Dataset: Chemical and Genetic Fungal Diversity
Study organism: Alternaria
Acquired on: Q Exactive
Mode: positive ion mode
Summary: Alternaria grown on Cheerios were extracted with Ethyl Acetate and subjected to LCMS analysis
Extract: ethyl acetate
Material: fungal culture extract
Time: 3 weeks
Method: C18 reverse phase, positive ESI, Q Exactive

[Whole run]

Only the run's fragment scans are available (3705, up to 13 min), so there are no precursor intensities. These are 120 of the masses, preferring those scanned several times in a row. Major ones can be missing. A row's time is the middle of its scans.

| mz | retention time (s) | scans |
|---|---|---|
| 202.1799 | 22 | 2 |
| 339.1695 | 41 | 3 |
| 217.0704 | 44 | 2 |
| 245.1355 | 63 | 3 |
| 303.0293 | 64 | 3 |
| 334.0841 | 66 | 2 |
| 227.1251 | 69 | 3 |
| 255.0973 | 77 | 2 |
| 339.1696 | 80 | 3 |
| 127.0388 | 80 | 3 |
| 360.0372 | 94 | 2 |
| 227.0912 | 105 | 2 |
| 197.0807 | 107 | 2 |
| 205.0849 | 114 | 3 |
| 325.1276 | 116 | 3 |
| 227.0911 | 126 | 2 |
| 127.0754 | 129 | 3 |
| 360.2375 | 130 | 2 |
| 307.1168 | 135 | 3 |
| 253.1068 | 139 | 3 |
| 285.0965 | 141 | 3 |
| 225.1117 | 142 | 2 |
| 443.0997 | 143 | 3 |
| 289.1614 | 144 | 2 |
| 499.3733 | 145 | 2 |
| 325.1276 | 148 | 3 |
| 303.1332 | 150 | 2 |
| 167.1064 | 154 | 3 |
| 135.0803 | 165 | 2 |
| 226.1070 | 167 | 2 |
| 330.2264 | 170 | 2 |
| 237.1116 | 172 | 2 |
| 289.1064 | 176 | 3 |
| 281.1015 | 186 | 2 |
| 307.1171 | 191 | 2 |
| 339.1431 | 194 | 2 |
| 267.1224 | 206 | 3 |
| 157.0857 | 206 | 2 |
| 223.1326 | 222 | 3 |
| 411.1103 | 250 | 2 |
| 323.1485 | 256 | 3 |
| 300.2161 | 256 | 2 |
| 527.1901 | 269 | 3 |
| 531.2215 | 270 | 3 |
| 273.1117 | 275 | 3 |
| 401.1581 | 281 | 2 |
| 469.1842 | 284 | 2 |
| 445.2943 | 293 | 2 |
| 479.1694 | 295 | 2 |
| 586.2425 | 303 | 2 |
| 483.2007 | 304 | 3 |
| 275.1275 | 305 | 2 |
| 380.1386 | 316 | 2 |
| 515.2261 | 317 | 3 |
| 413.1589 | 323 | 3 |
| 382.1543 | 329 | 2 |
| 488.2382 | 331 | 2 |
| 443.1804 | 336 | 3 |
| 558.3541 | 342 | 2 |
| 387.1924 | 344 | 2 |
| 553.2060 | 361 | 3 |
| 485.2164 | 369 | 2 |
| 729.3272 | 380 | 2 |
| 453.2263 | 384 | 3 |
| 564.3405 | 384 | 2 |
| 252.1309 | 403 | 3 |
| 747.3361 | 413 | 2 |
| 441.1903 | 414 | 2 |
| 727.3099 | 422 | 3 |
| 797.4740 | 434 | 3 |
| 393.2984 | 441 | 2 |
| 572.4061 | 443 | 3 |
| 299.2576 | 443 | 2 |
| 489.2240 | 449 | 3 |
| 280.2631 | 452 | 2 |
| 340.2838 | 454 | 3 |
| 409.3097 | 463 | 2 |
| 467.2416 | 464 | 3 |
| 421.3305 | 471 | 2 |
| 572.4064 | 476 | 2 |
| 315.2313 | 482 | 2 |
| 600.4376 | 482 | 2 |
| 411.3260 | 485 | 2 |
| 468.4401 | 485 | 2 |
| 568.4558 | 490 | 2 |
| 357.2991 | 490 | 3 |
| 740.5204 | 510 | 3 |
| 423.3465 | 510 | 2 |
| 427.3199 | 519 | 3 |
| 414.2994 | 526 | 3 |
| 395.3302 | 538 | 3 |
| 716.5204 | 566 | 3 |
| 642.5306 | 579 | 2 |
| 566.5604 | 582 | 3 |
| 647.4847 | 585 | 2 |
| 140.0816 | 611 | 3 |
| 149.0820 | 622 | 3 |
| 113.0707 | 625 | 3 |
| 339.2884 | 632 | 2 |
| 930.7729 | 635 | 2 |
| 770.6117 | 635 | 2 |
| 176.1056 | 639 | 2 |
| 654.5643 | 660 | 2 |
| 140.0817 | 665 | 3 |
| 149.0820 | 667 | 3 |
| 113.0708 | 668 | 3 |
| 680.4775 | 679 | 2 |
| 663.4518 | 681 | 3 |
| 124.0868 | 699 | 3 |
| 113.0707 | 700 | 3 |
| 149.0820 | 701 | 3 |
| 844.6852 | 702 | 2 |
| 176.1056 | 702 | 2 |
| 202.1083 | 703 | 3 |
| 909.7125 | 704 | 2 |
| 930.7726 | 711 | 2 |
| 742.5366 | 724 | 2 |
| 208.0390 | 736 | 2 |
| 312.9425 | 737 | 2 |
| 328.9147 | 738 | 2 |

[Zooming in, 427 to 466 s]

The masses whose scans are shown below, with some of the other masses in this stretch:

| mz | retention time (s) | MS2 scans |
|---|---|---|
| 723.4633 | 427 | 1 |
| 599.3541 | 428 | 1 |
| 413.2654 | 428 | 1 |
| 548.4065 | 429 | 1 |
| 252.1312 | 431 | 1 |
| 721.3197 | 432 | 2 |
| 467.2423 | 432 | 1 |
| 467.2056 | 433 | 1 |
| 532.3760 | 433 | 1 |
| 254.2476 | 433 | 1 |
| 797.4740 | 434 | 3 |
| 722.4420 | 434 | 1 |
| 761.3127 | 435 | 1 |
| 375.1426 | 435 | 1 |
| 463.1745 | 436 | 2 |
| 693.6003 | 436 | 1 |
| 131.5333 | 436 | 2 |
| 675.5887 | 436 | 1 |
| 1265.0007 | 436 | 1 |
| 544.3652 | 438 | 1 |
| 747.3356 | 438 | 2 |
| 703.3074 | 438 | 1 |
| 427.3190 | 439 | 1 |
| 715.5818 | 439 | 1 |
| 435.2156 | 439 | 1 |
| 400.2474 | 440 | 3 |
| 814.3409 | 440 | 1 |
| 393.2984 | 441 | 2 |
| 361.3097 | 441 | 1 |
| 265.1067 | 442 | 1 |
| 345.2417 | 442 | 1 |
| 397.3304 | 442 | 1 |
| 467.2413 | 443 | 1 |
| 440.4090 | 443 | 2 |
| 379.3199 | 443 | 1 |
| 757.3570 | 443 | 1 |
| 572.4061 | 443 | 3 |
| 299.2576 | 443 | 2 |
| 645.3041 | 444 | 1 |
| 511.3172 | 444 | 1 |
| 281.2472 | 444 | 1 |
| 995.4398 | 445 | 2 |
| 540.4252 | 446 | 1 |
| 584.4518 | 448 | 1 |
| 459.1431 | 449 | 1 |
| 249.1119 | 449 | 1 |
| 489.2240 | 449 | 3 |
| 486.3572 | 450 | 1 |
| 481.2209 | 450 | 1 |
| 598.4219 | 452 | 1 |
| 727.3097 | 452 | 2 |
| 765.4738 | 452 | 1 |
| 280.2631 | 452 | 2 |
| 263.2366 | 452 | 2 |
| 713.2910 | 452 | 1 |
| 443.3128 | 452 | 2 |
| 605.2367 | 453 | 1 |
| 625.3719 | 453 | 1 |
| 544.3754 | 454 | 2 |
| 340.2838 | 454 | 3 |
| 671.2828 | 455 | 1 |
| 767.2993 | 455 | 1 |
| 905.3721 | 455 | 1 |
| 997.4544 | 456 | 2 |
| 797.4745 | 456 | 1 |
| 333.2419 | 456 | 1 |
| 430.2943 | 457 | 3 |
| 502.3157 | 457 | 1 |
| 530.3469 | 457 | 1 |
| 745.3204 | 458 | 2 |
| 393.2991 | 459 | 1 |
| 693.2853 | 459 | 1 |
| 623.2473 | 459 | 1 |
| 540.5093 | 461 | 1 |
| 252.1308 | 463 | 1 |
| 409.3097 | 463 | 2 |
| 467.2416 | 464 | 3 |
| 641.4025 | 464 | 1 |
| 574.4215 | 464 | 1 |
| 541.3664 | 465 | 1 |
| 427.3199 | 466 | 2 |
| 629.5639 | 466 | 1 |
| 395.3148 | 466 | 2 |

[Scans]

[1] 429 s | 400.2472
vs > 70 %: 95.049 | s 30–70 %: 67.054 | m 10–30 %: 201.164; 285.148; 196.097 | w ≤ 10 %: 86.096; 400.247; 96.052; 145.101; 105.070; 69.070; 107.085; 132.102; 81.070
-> Likely formula C24H33NO4 ([M+H]+, ion C24H34NO4+). Estimated probability 0.82.
Peak formulas, by exact mass: 67.054: C5H7+; 69.070: C5H9+; 81.070: C6H9+; 86.096: C5H12N+; 95.049: C6H7O+; 105.070: C8H9+; 107.085: C8H11+; 132.102: C6H14NO2+; 145.101: C11H13+; 196.097: C10H14NO3+; 201.164: C15H21+; 285.148: C18H21O3+; 400.247: C24H34NO4+ precursor
Chance of each structure for C24H33NO4 [M+H]+: CC=CC=CC1C=CC2CC(C)CCC2C1(C)C(=O)c1c(O)[nH]c(C(C)O)c1O: 0.13; not listed: 0.87

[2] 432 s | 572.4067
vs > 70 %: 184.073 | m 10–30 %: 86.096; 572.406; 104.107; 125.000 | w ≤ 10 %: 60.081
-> Tentatively the lipid LPC 23:2 or its isomer PC O-23:2 (C31H60NO7P, [M+H-H2O]+). Estimated probability 0.60.
Peak formulas, by exact mass: 60.081: C3H10N+; 86.096: C5H12N+; 104.107: C5H14NO+; 125.000: C2H6O4P+; 184.073: C5H15NO4P+; 572.406: C31H59NO6P+ precursor

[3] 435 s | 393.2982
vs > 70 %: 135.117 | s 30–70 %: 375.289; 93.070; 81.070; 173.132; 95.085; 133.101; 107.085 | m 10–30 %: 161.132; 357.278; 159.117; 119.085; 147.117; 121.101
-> Tentative composition C24H41O4+. Estimated probability 0.80.
Peak formulas, by exact mass: 81.070: C6H9+; 93.070: C7H9+; 95.085: C7H11+; 107.085: C8H11+; 119.085: C9H11+; 121.101: C9H13+; 133.101: C10H13+; 135.117: C10H15+; 147.117: C11H15+; 159.117: C12H15+; 161.132: C12H17+; 173.132: C13H17+; 357.278: C24H37O2+ (2 H2O lost); 375.289: C24H39O3+ (H2O lost)

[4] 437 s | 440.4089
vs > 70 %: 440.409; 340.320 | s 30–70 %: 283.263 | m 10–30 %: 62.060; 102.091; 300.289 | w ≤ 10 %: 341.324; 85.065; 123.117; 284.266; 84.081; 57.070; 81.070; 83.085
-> Likely formula C27H53NO3 ([M+H]+, ion C27H54NO3+). Estimated probability 0.98.
Peak formulas, by exact mass: 57.070: C4H9+; 62.060: C2H8NO+; 81.070: C6H9+; 84.081: C5H10N+; 85.065: C5H9O+; 102.091: C5H12NO+; 123.117: C9H15+; 283.263: C18H35O2+; 300.289: C18H38NO2+; 340.320: C21H42NO2+; 440.409: C27H54NO3+ precursor
Chance of each structure for C27H53NO3 [M+H]+: CCCCCCCCCCCCCCCC(=O)OCCN1C(C)(C)CC(O)CC1(C)C (in silico): 0.20; not listed: 0.80

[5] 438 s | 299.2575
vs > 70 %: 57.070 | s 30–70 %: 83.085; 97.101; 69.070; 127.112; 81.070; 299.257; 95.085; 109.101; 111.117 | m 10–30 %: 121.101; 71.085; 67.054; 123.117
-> Composition C18H35O3+; not identified further. Estimated probability 1.00.
Peak formulas, by exact mass: 57.070: C4H9+; 67.054: C5H7+; 69.070: C5H9+; 71.085: C5H11+; 81.070: C6H9+; 83.085: C6H11+; 95.085: C7H11+; 97.101: C7H13+; 109.101: C8H13+; 111.117: C8H15+; 121.101: C9H13+; 123.117: C9H15+; 127.112: C8H15O+; 299.257: C18H35O3+ precursor

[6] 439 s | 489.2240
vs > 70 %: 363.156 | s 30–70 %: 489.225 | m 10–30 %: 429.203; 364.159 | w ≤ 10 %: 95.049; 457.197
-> Tentative composition C28H34NaO6+. Another ion of the same compound would help confirm this. Estimated probability 0.75.
Peak formulas, by exact mass: 95.049: C6H7O+; 363.156: C21H24NaO4+; 429.203: C26H30NaO4+ (C2H4O2 lost); 457.197: C27H30NaO5+ (CH4O lost); 489.225: C28H34NaO6+ precursor

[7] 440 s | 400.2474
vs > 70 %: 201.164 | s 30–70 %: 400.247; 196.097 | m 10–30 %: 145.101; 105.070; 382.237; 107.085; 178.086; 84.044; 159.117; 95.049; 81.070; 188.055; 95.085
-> Tentative: Altersetin (C24H33NO4, [M+H]+), CC=CC=CC1C=CC2CC(C)CCC2C1(C)C(O)=C1C(=O)C(C(C)O)N=C1O, or a close isomer. Alternative with the same formula: CC=CC=CC1C=CC2CC(C)CCC2C1(C)C(=O)c1c(O)[nH]c(C(C)O)c1O.
Peak formulas, by exact mass: 81.070: C6H9+; 84.044: C4H6NO+; 95.085: C7H11+; 105.070: C8H9+; 107.085: C8H11+; 145.101: C11H13+; 159.117: C12H15+; 178.086: C10H12NO2+; 196.097: C10H14NO3+; 201.164: C15H21+; 382.237: C24H32NO3+ (H2O lost); 400.247: C24H34NO4+ precursor

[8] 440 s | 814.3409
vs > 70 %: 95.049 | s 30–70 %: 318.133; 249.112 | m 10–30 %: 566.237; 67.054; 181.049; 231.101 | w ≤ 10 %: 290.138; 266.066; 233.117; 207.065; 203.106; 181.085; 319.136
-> By mass alone: 95.049 C6H7O+, 67.054 C5H7+.

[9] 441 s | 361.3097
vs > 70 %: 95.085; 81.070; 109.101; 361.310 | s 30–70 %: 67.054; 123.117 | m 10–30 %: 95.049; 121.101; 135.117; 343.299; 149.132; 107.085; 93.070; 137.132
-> Composition C24H41O2+; not identified further. Estimated probability 1.00.
Peak formulas, by exact mass: 67.054: C5H7+; 81.070: C6H9+; 93.070: C7H9+; 95.049: C6H7O+; 95.085: C7H11+; 107.085: C8H11+; 109.101: C8H13+; 121.101: C9H13+; 123.117: C9H15+; 135.117: C10H15+; 137.132: C10H17+; 149.132: C11H17+; 343.299: C24H39O+ (H2O lost); 361.310: C24H41O2+ precursor

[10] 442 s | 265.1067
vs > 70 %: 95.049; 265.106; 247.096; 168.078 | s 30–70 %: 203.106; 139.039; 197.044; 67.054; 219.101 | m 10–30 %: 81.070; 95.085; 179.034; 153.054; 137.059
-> Composition C14H17O5+; not identified further. Estimated probability 1.00.
Peak formulas, by exact mass: 67.054: C5H7+; 81.070: C6H9+; 95.049: C6H7O+; 95.085: C7H11+; 137.059: C8H9O2+; 139.039: C7H7O3+; 153.054: C8H9O3+; 168.078: C9H12O3+•; 179.034: C9H7O4+ (C5H10O lost); 197.044: C9H9O5+ (C5H8 lost); 203.106: C13H15O2+ (CH2O3 lost); 219.101: C13H15O3+ (CH2O2 lost); 247.096: C14H15O4+ (H2O lost); 265.106: C14H17O5+ precursor

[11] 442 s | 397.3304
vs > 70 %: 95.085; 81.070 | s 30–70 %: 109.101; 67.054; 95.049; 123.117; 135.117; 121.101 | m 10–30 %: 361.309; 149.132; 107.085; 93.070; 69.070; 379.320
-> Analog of FA 20:2; mass difference +88.0524, +C4H8O2. That gives C24H44O4 ([M+H]+). The formula is firmer than the structure.
Peak formulas, by exact mass: 67.054: C5H7+; 81.070: C6H9+; 93.070: C7H9+; 95.085: C7H11+; 107.085: C8H11+; 109.101: C8H13+; 121.101: C9H13+; 123.117: C9H15+; 135.117: C10H15+; 149.132: C11H17+; 361.309: C24H41O2+ (2 H2O lost); 379.320: C24H43O3+ (H2O lost)

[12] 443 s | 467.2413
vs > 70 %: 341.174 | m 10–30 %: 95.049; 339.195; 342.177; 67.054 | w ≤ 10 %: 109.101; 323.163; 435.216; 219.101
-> Tentative composition C28H35O6+. Estimated probability 0.77.
Peak formulas, by exact mass: 67.054: C5H7+; 95.049: C6H7O+; 109.101: C8H13+; 323.163: C21H23O3+; 339.195: C22H27O3+; 341.174: C21H25O4+; 435.216: C27H31O5+ (CH4O lost)

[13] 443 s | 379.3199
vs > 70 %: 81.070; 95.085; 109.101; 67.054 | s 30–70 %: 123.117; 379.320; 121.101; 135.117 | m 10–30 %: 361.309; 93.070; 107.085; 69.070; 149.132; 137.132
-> Composition C24H43O3+; not identified further. Estimated probability 0.98.
Peak formulas, by exact mass: 67.054: C5H7+; 69.070: C5H9+; 81.070: C6H9+; 93.070: C7H9+; 95.085: C7H11+; 107.085: C8H11+; 109.101: C8H13+; 121.101: C9H13+; 123.117: C9H15+; 135.117: C10H15+; 137.132: C10H17+; 149.132: C11H17+; 361.309: C24H41O2+ (H2O lost); 379.320: C24H43O3+ precursor

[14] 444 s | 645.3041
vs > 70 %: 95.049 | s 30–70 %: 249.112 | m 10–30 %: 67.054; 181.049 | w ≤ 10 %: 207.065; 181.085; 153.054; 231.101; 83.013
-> Composition C38H45O9+; not identified further. Estimated probability 0.97.
Peak formulas, by exact mass: 67.054: C5H7+; 95.049: C6H7O+; 153.054: C8H9O3+; 181.049: C9H9O4+; 181.085: C10H13O3+; 207.065: C11H11O4+; 249.112: C14H17O4+

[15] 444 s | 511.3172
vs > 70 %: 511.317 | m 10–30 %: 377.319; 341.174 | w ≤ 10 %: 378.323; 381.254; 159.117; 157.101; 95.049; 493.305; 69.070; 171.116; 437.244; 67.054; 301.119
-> Tentative composition C25H48N2NaO5S+. Estimated probability 0.56.
Peak formulas, by exact mass: 67.054: C5H7+; 69.070: C5H9+; 95.049: C6H7O+; 157.101: C12H13+; 159.117: C12H15+; 171.116: C13H15+; 301.119: C11H22N2NaO4S+; 377.319: C20H45N2O2S+; 381.254: C19H38N2NaO2S+; 437.244: C21H38N2NaO4S+ (C4H10O lost); 493.305: C25H46N2NaO4S+ (H2O lost); 511.317: C25H48N2NaO5S+ precursor
Chance of each structure for C25H48N2O5S [M+Na]+: CCCCCCCCCCCCCC(=O)SCCNC(=O)CCNC(=O)C(O)C(C)(C)CO (in silico): 0.18; not listed: 0.82

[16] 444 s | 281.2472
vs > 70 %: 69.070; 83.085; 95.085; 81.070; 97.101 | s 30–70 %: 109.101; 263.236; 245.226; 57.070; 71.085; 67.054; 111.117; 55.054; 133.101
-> Composition C18H33O2+; not identified further. Estimated probability 1.00. Likely class: Fatty Acyls.
Peak formulas, by exact mass: 55.054: C4H7+; 57.070: C4H9+; 67.054: C5H7+; 69.070: C5H9+; 71.085: C5H11+; 81.070: C6H9+; 83.085: C6H11+; 95.085: C7H11+; 97.101: C7H13+; 109.101: C8H13+; 111.117: C8H15+; 133.101: C10H13+; 245.226: C18H29+ (2 H2O lost); 263.236: C18H31O+ (H2O lost)

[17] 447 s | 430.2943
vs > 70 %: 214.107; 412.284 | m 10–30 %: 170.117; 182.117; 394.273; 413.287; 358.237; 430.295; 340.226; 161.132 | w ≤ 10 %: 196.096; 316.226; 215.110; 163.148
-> [M+H]+ of C26H39NO4; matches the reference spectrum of C1(C2(C)OC2C)C=CC2CC(C)CC(C)C2C1C(=O)c1c(O)c(C(C)CC)n(C)c1O.
Peak formulas, by exact mass: 161.132: C12H17+; 163.148: C12H19+; 170.117: C9H16NO2+; 182.117: C10H16NO2+; 196.096: C10H14NO3+; 214.107: C10H16NO4+; 316.226: C20H30NO2+; 340.226: C22H30NO2+ (C4H10O2 lost); 358.237: C22H32NO3+ (C4H8O lost); 394.273: C26H36NO2+ (2 H2O lost); 412.284: C26H38NO3+ (H2O lost); 430.295: C26H40NO4+ precursor

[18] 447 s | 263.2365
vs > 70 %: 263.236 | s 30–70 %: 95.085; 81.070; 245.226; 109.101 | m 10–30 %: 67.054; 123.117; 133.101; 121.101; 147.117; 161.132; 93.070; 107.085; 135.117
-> Composition C18H31O+; not identified further. Estimated probability 1.00.
Peak formulas, by exact mass: 67.054: C5H7+; 81.070: C6H9+; 93.070: C7H9+; 95.085: C7H11+; 107.085: C8H11+; 109.101: C8H13+; 121.101: C9H13+; 123.117: C9H15+; 133.101: C10H13+; 135.117: C10H15+; 147.117: C11H15+; 161.132: C12H17+; 245.226: C18H29+ (H2O lost); 263.236: C18H31O+ precursor

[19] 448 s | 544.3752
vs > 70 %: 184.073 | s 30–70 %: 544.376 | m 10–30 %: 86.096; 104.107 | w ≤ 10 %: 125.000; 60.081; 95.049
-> Composition C29H55NO6P+; not identified further. Estimated probability 0.97.
Peak formulas, by exact mass: 60.081: C3H10N+; 86.096: C5H12N+; 95.049: C6H7O+; 104.107: C5H14NO+; 125.000: C2H6O4P+; 184.073: C5H15NO4P+; 544.376: C29H55NO6P+ precursor
Chance of each structure for C29H55NO6P [M]+: CC1CC=CCCC=CCCCCCCCCCCCCC(OP(=O)(O)OCC[N+](C)(C)C)CC(=O)O1: 0.11; not listed: 0.89

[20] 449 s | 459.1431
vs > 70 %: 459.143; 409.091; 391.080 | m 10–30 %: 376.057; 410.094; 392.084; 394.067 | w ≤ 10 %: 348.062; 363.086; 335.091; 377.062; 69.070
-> Tentative composition C27H23O7+.

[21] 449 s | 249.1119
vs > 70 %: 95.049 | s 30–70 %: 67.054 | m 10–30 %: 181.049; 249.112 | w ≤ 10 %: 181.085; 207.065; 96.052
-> Composition C14H17O4+; not identified further. Estimated probability 1.00.
Peak formulas, by exact mass: 67.054: C5H7+; 95.049: C6H7O+; 181.049: C9H9O4+ (C5H8 lost); 181.085: C10H13O3+ (C4H4O lost); 207.065: C11H11O4+ (C3H6 lost); 249.112: C14H17O4+ precursor

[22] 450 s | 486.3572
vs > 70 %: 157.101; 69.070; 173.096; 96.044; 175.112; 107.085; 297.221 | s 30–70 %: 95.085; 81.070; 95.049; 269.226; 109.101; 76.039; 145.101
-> Composition C30H48NO4+; not identified further. Estimated probability 0.99.
Peak formulas, by exact mass: 69.070: C5H9+; 76.039: C2H6NO2+; 81.070: C6H9+; 95.049: C6H7O+; 95.085: C7H11+; 96.044: C5H6NO+; 107.085: C8H11+; 109.101: C8H13+; 145.101: C11H13+; 157.101: C12H13+; 173.096: C12H13O+; 175.112: C12H15O+; 269.226: C20H29+; 297.221: C21H29O+

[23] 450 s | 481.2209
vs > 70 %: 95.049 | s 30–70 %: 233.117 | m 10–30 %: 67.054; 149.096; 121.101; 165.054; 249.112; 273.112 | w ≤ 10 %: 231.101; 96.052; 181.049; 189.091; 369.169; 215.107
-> Composition C28H33O7+; not identified further. Estimated probability 1.00.
Peak formulas, by exact mass: 67.054: C5H7+; 95.049: C6H7O+; 121.101: C9H13+; 149.096: C10H13O+; 165.054: C9H9O3+; 181.049: C9H9O4+; 231.101: C14H15O3+; 233.117: C14H17O3+; 249.112: C14H17O4+; 273.112: C16H17O4+
Chance of each structure for C28H32O7 [M+H]+: CC=CC=CC(=O)C12C(=O)C(C)=C(O)C(C)(O)C1C1C(=C(O)C=CC=CC)C(=O)C2(C)C(=O)C1C (in silico): 0.08; CC=CC=CC(=O)C12C(=O)C(C)=CC(C)(O)C1C1C(=C(O)C=CC=CC)C(=O)C2(C)C(=O)C1(C)O: 0.06; not listed: 0.86

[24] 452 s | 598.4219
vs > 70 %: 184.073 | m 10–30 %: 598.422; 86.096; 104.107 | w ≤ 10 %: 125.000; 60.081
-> Composition C33H61NO6P+; not identified further. Estimated probability 0.92.
Peak formulas, by exact mass: 60.081: C3H10N+; 86.096: C5H12N+; 104.107: C5H14NO+; 125.000: C2H6O4P+; 184.073: C5H15NO4P+; 598.422: C33H61NO6P+ precursor

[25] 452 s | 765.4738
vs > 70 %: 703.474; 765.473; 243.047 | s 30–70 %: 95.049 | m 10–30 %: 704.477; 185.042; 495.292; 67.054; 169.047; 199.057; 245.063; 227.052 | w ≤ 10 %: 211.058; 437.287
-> Tentative composition C40H70NaO12+. Another ion of the same compound would help confirm this. Estimated probability 0.71.
Peak formulas, by exact mass: 67.054: C5H7+; 95.049: C6H7O+; 169.047: C6H10NaO4+; 185.042: C6H10NaO5+; 199.057: C7H12NaO5+; 211.058: C8H12NaO5+; 227.052: C8H12NaO6+; 243.047: C8H12NaO7+; 245.063: C8H14NaO7+; 437.287: C23H42NaO6+; 495.292: C25H44NaO8+; 703.474: C39H68NaO9+ (CH2O3 lost); 765.473: C40H70NaO12+ precursor

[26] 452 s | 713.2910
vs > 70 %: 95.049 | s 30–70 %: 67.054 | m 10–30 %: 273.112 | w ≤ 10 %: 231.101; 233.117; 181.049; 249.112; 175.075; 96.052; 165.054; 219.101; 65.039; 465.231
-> By mass alone: 95.049 C6H7O+, 67.054 C5H7+. Candidate ion formulas, none certain: C36H45N2O13+, score 0.15.

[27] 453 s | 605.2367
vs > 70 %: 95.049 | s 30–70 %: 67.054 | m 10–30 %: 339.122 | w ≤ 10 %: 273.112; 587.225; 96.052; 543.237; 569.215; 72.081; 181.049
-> Tentative composition C34H37O10+. Estimated probability 0.81.
Peak formulas, by exact mass: 67.054: C5H7+; 95.049: C6H7O+; 273.112: C16H17O4+; 339.122: C20H19O5+; 587.225: C34H35O9+ (H2O lost)

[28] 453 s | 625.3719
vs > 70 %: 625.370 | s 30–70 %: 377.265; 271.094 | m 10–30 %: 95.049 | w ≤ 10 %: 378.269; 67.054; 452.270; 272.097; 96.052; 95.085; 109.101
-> Likely formula C35H54O8 ([M+Na]+, ion C35H54NaO8+). Estimated probability 0.76.
Peak formulas, by exact mass: 67.054: C5H7+; 95.049: C6H7O+; 271.094: C14H16NaO4+; 377.265: C21H38NaO4+; 625.370: C35H54NaO8+ precursor

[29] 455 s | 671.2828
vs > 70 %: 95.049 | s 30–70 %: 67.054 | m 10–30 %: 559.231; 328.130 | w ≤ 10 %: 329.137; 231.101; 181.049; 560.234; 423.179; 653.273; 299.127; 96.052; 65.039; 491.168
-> Candidate ion formulas, none certain: C39H43O10+, score 0.85. Top candidate: [M+H]+ of C39H42O10. Assuming C39H43O10+: fragments: 653.273 C39H41O9+, 559.231 C33H35O8+, 423.179 C25H27O6+, 329.137 C19H21O5+, 299.127 C18H19O4+, 231.101 C14H15O3+, 181.049 C9H9O4+, 95.049 C6H7O+, 67.054 C5H7+.

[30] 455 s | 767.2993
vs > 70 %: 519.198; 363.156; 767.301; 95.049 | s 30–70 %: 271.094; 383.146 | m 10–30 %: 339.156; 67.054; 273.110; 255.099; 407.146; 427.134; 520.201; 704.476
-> By mass alone: 95.049 C6H7O+, 67.054 C5H7+.

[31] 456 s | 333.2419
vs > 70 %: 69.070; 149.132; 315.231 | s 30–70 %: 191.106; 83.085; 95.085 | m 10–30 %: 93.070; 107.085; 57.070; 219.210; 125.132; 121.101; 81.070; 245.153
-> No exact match. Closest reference: FA 20:3 ([M+H-H2O]+ 289.2526), shifted by +43.9898 (+CO2). Ion formula C21H33O3+. The link is tentative.
Peak formulas, by exact mass: 57.070: C4H9+; 69.070: C5H9+; 81.070: C6H9+; 83.085: C6H11+; 93.070: C7H9+; 95.085: C7H11+; 107.085: C8H11+; 121.101: C9H13+; 149.132: C11H17+; 191.106: C12H15O2+; 245.153: C16H21O2+ (C5H12O lost); 315.231: C21H31O2+ (H2O lost)

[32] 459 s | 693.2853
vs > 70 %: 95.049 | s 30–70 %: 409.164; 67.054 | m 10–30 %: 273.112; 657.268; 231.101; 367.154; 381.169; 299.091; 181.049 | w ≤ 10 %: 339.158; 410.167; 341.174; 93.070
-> By mass alone: 95.049 C6H7O+, 93.070 C7H9+, 67.054 C5H7+. Candidate ion formulas, none certain: C33H45N2O14+, score 0.38.

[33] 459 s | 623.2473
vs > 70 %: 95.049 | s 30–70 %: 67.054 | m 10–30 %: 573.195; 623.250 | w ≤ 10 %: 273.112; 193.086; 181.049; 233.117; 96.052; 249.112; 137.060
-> Tentative composition C34H39O11+. Another ion of the same compound would help confirm this. Estimated probability 0.62.
Peak formulas, by exact mass: 67.054: C5H7+; 95.049: C6H7O+; 273.112: C16H17O4+; 623.250: C34H39O11+ precursor

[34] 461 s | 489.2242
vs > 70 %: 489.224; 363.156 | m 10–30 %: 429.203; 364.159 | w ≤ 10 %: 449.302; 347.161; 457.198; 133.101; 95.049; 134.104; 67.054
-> Tentative composition C28H34NaO6+. Another ion of the same compound would help confirm this. Estimated probability 0.73.
Peak formulas, by exact mass: 95.049: C6H7O+; 133.101: C10H13+; 347.161: C21H24NaO3+; 363.156: C21H24NaO4+; 429.203: C26H30NaO4+ (C2H4O2 lost); 457.198: C27H30NaO5+ (CH4O lost); 489.224: C28H34NaO6+ precursor

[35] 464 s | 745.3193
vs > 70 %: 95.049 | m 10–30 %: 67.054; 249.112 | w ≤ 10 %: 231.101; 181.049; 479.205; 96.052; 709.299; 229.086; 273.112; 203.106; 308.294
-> Likely formula C42H48O12 ([M+H]+, ion C42H49O12+). Estimated probability 0.79.
Peak formulas, by exact mass: 67.054: C5H7+; 95.049: C6H7O+; 181.049: C9H9O4+; 231.101: C14H15O3+; 249.112: C14H17O4+
Chance of each structure for C42H48O12 [M+H]+: CC=CC=CC(O)=C1C(=O)C2(C)C(=O)C(C)(O)C1C(C(=O)C1=C(O)C3(C)C4C(=C(O)C=CC=CC)C(O)=C(C)C(=O)C4(C)OC3(O)C(C)C1=O)C2C=CC (in silico): 0.12; CC=CC=CC(O)=C1C(=O)C2(C)C(=O)C(C)(O)C1C(C(=O)C1=C(O)C3(C)C(OC4(C)C(O)=C(C)C(=O)C(=C(O)C=CC=CC)C43)C(C)(O)C1=O)C2C=CC (in silico): 0.03; not listed: 0.85

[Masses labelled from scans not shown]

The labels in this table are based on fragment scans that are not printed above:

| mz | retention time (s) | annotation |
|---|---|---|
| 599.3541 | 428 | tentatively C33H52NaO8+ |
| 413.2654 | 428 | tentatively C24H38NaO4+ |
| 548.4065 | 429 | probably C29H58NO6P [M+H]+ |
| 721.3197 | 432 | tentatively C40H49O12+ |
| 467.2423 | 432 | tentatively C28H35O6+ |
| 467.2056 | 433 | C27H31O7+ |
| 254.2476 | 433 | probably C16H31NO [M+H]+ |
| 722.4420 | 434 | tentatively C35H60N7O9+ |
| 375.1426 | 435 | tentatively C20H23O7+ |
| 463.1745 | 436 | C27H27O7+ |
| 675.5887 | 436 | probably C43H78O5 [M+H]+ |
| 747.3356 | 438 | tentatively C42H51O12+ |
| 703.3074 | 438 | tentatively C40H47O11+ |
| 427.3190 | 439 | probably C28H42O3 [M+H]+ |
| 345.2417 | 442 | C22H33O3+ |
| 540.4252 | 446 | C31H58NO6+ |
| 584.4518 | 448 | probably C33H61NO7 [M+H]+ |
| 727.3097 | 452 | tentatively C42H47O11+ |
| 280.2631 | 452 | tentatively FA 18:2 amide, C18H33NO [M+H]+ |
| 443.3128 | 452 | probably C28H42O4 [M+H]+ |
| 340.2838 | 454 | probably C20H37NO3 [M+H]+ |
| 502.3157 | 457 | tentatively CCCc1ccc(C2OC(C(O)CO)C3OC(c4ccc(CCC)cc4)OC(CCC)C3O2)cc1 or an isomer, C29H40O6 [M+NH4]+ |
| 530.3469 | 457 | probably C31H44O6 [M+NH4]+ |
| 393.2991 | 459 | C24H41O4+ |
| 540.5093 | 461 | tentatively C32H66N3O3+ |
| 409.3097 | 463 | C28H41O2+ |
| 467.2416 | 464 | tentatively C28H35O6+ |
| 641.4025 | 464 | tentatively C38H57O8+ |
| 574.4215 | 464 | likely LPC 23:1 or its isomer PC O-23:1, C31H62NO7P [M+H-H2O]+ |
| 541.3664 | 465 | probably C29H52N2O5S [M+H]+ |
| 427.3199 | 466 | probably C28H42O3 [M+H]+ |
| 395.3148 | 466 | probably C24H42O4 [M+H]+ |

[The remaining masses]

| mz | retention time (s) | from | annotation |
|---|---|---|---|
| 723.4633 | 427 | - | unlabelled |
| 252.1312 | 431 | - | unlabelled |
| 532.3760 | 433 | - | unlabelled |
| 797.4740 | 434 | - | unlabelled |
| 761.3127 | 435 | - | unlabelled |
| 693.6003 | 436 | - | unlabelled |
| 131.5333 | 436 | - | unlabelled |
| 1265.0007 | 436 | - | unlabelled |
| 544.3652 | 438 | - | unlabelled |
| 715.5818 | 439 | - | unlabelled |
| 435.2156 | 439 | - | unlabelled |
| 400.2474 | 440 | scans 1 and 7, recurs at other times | tentatively Altersetin or an isomer, C24H33NO4 [M+H]+ (perhaps background, or a peak's tail) |
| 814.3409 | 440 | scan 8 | unlabelled |
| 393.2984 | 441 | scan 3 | tentatively C24H41O4+ |
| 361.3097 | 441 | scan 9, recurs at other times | C24H41O2+ (perhaps background, or a peak's tail) |
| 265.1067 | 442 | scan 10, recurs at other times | C14H17O5+ (perhaps background, or a peak's tail) |
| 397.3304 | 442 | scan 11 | probably C24H44O4 [M+H]+ |
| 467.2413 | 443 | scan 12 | tentatively C28H35O6+ |
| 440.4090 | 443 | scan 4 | probably C27H53NO3 [M+H]+ |
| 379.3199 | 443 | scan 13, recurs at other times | C24H43O3+ (perhaps background, or a peak's tail) |
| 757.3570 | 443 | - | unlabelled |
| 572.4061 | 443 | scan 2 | tentatively LPC 23:2 or its isomer PC O-23:2, C31H60NO7P [M+H-H2O]+ |
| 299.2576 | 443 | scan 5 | C18H35O3+ |
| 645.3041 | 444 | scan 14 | C38H45O9+ |
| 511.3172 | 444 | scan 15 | tentatively C25H48N2NaO5S+ |
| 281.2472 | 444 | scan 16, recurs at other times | C18H33O2+ (perhaps background, or a peak's tail) |
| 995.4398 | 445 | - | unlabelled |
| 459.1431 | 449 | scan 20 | tentatively C27H23O7+ |
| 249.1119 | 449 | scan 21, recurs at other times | C14H17O4+ (perhaps background, or a peak's tail) |
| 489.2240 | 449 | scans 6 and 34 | tentatively C28H34NaO6+ |
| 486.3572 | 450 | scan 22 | C30H48NO4+ |
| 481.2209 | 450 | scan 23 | C28H33O7+ |
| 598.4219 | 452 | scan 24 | C33H61NO6P+ |
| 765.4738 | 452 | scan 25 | tentatively C40H70NaO12+ |
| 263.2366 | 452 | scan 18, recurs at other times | C18H31O+ (perhaps background, or a peak's tail) |
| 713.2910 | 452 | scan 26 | unlabelled |
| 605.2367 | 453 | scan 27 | tentatively C34H37O10+ |
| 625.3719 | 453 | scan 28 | probably C35H54O8 [M+Na]+ |
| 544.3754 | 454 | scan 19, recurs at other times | C29H55NO6P+ (perhaps background, or a peak's tail) |
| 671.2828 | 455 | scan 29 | unlabelled |
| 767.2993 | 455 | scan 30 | unlabelled |
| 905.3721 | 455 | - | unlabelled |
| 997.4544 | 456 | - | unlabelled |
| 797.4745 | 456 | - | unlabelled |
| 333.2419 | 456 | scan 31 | C21H33O3+ |
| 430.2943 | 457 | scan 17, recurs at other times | putatively CCC(C)c1c(O)c(C(=O)C2C3C(C)CC(C)CC3C=CC2C2(C)OC2C)c(O)n1C, C26H39NO4 [M+H]+ (perhaps background, or a peak's tail) |
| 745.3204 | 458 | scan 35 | probably C42H48O12 [M+H]+ |
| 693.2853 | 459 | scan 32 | unlabelled |
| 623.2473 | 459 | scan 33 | tentatively C34H39O11+ |
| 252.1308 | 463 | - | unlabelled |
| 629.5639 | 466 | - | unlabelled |